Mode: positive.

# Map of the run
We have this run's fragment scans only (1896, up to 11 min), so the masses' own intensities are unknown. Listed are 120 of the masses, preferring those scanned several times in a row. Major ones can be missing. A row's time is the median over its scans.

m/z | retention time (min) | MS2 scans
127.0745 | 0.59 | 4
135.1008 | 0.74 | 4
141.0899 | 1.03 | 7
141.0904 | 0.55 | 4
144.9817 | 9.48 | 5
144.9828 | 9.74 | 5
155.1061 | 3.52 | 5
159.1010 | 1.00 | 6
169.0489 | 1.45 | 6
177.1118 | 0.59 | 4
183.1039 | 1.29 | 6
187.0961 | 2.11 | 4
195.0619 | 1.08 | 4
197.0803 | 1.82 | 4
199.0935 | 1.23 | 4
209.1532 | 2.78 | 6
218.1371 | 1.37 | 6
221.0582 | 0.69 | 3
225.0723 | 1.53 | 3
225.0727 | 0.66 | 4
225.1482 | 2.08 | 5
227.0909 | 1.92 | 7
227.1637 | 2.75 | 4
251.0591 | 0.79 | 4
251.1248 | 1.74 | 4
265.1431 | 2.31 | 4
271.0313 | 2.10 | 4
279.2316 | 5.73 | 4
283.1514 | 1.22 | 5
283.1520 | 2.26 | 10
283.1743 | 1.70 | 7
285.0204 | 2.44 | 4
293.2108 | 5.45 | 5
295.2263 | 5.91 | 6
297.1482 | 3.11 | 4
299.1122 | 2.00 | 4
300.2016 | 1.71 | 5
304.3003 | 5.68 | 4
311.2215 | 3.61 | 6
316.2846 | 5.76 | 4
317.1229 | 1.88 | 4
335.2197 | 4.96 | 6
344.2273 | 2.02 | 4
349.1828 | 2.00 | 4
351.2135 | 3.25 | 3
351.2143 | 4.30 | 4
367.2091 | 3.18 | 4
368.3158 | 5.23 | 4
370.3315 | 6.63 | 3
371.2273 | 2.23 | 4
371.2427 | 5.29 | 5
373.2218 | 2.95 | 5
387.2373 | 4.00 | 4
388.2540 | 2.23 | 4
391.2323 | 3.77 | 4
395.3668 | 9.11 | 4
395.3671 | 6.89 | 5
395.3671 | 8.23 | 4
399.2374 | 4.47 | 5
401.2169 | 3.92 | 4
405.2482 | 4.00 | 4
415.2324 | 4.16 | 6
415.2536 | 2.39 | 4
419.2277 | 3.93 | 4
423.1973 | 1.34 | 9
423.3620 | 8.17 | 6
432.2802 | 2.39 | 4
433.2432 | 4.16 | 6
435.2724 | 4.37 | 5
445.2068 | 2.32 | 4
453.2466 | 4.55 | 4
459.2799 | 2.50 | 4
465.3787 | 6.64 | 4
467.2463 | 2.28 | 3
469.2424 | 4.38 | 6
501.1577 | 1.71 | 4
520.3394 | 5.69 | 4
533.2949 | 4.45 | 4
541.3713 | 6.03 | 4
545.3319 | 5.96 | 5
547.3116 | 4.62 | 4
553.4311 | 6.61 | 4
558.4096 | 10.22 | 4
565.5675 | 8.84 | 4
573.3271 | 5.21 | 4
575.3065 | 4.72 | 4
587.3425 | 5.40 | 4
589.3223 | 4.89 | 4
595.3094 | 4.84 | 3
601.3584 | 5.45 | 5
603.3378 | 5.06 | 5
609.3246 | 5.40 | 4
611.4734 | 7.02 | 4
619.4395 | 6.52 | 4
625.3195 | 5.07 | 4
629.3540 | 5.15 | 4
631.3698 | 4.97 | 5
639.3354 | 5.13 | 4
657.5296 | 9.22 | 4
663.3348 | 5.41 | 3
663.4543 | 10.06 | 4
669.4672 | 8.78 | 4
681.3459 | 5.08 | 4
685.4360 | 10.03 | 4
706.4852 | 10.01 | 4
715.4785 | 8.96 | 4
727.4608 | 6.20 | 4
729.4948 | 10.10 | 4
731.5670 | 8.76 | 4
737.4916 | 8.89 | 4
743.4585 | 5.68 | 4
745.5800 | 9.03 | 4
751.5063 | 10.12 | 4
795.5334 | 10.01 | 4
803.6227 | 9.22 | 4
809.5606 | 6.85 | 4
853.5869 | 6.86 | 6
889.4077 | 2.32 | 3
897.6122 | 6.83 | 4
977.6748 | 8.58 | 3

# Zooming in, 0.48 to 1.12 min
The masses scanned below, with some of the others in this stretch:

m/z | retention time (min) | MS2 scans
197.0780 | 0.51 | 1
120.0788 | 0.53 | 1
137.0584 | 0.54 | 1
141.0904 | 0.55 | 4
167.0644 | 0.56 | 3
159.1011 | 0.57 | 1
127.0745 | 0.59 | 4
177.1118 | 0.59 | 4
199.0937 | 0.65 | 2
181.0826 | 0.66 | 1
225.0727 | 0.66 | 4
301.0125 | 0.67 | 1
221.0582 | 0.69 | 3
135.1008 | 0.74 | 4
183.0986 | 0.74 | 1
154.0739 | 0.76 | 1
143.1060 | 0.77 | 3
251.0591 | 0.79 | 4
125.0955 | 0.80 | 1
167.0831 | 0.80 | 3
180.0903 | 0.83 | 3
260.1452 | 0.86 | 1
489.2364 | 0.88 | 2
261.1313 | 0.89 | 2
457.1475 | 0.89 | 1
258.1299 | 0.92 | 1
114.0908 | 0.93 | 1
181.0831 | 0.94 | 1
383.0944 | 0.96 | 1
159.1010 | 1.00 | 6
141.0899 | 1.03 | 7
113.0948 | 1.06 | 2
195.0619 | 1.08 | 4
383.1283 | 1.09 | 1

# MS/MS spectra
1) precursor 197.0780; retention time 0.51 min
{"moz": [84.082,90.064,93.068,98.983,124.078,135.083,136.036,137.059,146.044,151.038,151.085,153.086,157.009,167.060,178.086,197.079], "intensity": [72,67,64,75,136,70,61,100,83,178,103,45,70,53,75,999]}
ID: Formula: undetermined. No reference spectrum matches.

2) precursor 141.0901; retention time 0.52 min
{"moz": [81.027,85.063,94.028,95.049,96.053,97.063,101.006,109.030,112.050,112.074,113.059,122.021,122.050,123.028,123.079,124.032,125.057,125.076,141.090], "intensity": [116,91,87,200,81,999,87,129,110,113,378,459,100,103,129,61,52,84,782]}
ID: Ion formula C8H13O2+; adduct and structure open. This scan alone may not settle the call.

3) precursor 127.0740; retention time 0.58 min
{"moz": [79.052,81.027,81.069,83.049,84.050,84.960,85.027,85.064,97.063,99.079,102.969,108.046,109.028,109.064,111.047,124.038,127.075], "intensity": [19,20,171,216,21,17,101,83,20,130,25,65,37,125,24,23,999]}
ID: Mass differences fit H2O to 109.064, CO to 99.079, C3H6 to 85.027, CH2O2 to 81.069. Small ions: 85.064 C5H9O+, 83.049 C5H7O+. Formula: undetermined. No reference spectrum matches.

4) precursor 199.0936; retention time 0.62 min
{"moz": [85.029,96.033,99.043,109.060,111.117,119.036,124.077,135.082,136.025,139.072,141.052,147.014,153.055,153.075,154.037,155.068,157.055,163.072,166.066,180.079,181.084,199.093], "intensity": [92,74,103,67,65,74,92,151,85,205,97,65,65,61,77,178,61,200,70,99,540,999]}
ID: Ion formula probably C8H16NaO4+. This scan alone may not settle the call.

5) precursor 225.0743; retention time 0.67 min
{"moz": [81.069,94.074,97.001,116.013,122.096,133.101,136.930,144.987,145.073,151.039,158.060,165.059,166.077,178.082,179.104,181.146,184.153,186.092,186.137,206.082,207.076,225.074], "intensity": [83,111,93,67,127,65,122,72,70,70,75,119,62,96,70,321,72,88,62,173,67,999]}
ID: Small ions: 81.069 C6H9+. Formula: undetermined. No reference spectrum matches.

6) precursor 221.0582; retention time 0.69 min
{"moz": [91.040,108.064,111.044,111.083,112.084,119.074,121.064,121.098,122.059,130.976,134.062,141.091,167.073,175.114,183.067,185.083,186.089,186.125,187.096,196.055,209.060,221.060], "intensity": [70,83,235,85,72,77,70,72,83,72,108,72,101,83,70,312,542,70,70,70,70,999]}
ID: Mass differences fit HPO3 to 141.091. Small ions: 141.091 C8H13O2+, 111.044 C6H7O2+. Formula: undetermined. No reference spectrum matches.

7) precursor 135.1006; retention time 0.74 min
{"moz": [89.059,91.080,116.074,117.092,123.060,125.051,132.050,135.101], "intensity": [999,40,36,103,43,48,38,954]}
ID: Mass differences fit C2H6O to 89.059. Small ions: 89.059 C4H9O2+. Possible markers: 89.059 (polyethylene glycol unit). Formula: undetermined. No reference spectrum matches.

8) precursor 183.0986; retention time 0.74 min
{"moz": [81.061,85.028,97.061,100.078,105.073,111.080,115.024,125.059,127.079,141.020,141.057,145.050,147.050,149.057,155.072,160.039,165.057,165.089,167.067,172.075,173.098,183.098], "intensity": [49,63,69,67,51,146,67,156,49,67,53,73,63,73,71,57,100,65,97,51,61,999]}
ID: Likely inorganic or metal-containing ion. This scan alone may not settle the call.

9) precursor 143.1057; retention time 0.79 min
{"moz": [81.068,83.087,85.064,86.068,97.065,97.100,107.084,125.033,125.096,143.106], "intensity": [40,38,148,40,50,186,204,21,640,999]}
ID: Mass differences fit H2O to 125.096, 2 H2O to 107.084, CH2O2 to 97.100. Small ions: 125.096 C8H13O+, 97.100 C7H13+. Formula: undetermined. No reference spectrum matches.

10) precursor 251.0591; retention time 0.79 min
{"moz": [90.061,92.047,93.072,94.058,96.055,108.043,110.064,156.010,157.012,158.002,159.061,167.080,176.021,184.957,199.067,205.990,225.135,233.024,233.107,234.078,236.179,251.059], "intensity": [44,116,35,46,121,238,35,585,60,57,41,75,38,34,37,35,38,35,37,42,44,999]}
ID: [M+H]+ of C10H10N4O2S; best candidate, uncertain: Sulfadiazine, Nc1ccc(S(=O)(=O)Nc2ncccn2)cc1.
Peak formulas, by exact mass: 251.059 C10H11N4O2S+ precursor; 156.010 C6H6NO2S+ (C4H5N3 lost); 108.043 C6H6NO+ (C4H5N3OS lost); 96.055 C4H6N3+ (C6H5NO2S lost)
Ranked candidates for C10H10N4O2S [M+H]+: Sulfadiazine, Nc1ccc(S(=O)(=O)Nc2ncccn2)cc1 0.58; 4-amino-N-pyrazin-2-ylbenzenesulfonamide, Nc1ccc(S(=O)(=O)Nc2cnccn2)cc1 0.17; other 0.25

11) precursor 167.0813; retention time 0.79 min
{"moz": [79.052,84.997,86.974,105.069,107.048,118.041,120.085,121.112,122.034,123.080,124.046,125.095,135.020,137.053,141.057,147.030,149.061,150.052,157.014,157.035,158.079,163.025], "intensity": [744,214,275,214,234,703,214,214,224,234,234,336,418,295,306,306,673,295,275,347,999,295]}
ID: Ion formula probably C8H11N2O2+.

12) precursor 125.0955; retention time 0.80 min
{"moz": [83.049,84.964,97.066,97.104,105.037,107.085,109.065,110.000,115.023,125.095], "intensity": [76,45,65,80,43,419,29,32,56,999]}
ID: C8H13O+; most likely C8H12O as [M+H]+. No structure assigned. This scan alone may not settle the call.
Peak formulas, by exact mass: 125.095 C8H13O+ precursor; 109.065 C7H9O+ (CH4 lost); 107.085 C8H11+ (H2O lost); 83.049 C5H7O+ (C3H6 lost)
Ranked candidates for C8H12O [M+H]+: 3,6-dimethylcyclohex-3-en-1-one, CC1=CCC(C)C(=O)C1 0.17; 6-Methyl-3,5-heptadien-2-one, CC(=O)C=CC=C(C)C 0.16; 4,6-dimethylcyclohex-3-en-1-one, CC1=CCC(=O)C(C)C1 0.05; 3,5,5-trimethyl-2-cyclopenten-1-one, CC1=CC(=O)C(C)(C)C1 0.03; other 0.59

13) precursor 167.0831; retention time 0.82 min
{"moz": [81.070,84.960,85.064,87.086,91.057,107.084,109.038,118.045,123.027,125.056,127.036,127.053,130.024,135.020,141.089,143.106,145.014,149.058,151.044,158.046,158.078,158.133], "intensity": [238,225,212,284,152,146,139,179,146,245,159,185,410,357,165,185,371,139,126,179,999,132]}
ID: Small ions: 127.053 C10H7+, 81.070 C6H9+. Formula: undetermined. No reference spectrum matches.

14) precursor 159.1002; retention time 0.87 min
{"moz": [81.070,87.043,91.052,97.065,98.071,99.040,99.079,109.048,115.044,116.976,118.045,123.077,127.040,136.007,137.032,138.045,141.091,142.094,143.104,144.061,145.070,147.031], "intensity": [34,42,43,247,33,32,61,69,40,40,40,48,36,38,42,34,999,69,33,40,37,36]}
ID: Small ions: 141.091 C8H13O2+, 97.065 C6H9O+. Formula: undetermined. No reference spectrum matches.

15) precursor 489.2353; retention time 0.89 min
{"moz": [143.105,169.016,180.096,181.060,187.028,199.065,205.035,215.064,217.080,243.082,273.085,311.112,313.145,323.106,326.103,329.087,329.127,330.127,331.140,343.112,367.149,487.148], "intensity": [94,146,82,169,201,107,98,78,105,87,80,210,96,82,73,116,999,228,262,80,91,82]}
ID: Ion formula probably C27H34N2NaO5+.

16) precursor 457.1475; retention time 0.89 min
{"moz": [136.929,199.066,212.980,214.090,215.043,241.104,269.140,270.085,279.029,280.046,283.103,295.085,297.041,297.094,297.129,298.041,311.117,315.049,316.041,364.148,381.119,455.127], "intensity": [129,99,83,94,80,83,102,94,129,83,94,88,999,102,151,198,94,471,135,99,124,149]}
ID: Ion formula probably C23H20F3N4O3+.
Peak formulas, by exact mass: 381.119 C22H16F3N2O+ (CH4N2O2 lost); 315.049 C17H8F3NO2+•; 295.085 C20H11N2O+; 283.103 C17H13F2N2+ (C6H7FN2O3 lost); 215.043 C9H6F3N2O+; 199.066 C12H8FN2+

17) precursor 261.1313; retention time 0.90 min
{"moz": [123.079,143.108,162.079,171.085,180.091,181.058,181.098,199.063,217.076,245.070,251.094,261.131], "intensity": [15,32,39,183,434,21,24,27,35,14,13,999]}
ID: Ion formula C10H22NaO6+; adduct and structure open. Another ion of the same compound would help confirm this.

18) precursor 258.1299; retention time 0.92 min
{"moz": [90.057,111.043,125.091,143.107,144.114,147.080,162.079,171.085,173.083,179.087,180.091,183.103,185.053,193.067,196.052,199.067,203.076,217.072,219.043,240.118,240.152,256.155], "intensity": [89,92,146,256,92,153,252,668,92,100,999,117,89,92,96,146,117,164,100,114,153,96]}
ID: Mass differences fit H2O to 240.118. Formula: undetermined. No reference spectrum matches.

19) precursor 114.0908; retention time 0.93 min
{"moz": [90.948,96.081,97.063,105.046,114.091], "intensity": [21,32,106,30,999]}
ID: Ion formula C6H12NO+; adduct and structure open. This scan alone may not settle the call.

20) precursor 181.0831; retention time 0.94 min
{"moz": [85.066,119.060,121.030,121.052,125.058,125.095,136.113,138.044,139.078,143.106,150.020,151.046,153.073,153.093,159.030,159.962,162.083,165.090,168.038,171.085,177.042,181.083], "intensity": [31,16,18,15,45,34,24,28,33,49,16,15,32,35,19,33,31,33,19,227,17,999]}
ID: Ion formula probably C8H14NaO3+. This scan alone may not settle the call.

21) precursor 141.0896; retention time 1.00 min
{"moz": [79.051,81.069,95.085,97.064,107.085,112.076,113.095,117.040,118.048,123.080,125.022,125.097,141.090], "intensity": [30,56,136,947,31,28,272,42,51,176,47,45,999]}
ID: Mass differences fit CO to 113.095. Small ions: 123.080 C8H11O+, 97.064 C6H9O+, 95.085 C7H11+, 81.069 C6H9+. Formula: undetermined. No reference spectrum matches.

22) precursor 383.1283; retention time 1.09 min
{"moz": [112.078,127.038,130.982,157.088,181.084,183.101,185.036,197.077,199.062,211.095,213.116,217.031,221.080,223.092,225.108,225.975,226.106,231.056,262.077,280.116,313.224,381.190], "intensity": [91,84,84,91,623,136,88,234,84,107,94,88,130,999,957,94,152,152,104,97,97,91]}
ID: Formula: undetermined. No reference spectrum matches.

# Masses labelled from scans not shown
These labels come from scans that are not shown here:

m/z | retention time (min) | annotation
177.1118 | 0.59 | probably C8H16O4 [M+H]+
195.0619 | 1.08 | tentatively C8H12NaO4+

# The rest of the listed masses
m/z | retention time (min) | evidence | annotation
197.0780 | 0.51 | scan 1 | unassigned
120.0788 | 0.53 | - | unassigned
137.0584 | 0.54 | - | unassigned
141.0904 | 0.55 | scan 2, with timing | probably [M+H-2H2O]+ of the molecule that gives 177.1118 (C8H16O4)
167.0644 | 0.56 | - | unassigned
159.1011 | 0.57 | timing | probably [M+H-H2O]+ of the molecule that gives 177.1118 (C8H16O4)
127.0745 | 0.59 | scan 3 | unassigned
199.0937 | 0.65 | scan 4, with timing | probably [M+Na]+ of the molecule that gives 177.1118 (C8H16O4)
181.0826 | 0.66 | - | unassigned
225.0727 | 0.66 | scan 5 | unassigned
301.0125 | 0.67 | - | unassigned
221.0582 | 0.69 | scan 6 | unassigned
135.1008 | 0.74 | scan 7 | unassigned
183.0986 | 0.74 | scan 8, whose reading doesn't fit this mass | unassigned
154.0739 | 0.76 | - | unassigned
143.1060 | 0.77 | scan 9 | unassigned
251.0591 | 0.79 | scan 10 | tentatively Sulfadiazine, C10H10N4O2S [M+H]+, often an added standard
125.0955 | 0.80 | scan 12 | probably C8H12O [M+H]+
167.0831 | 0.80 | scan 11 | tentatively C8H11N2O2+
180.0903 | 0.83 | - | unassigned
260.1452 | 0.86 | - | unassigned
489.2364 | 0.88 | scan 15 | tentatively C27H34N2NaO5+
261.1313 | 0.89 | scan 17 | probably C10H22NaO6+
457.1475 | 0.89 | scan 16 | tentatively C23H20F3N4O3+
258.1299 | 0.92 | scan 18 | unassigned
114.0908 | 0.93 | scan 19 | probably C6H12NO+
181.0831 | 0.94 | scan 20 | tentatively C8H14NaO3+
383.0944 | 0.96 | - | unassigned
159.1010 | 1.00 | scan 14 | unassigned
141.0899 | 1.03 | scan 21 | unassigned
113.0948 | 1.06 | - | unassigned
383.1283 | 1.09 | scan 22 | unassigned

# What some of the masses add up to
- At 0.59 min, 4 masses probably come from one molecule, C8H16O4: 177.1118 [M+H]+, 199.0937 [M+Na]+, 159.1011 [M+H-H2O]+ and 141.0904 [M+H-2H2O]+.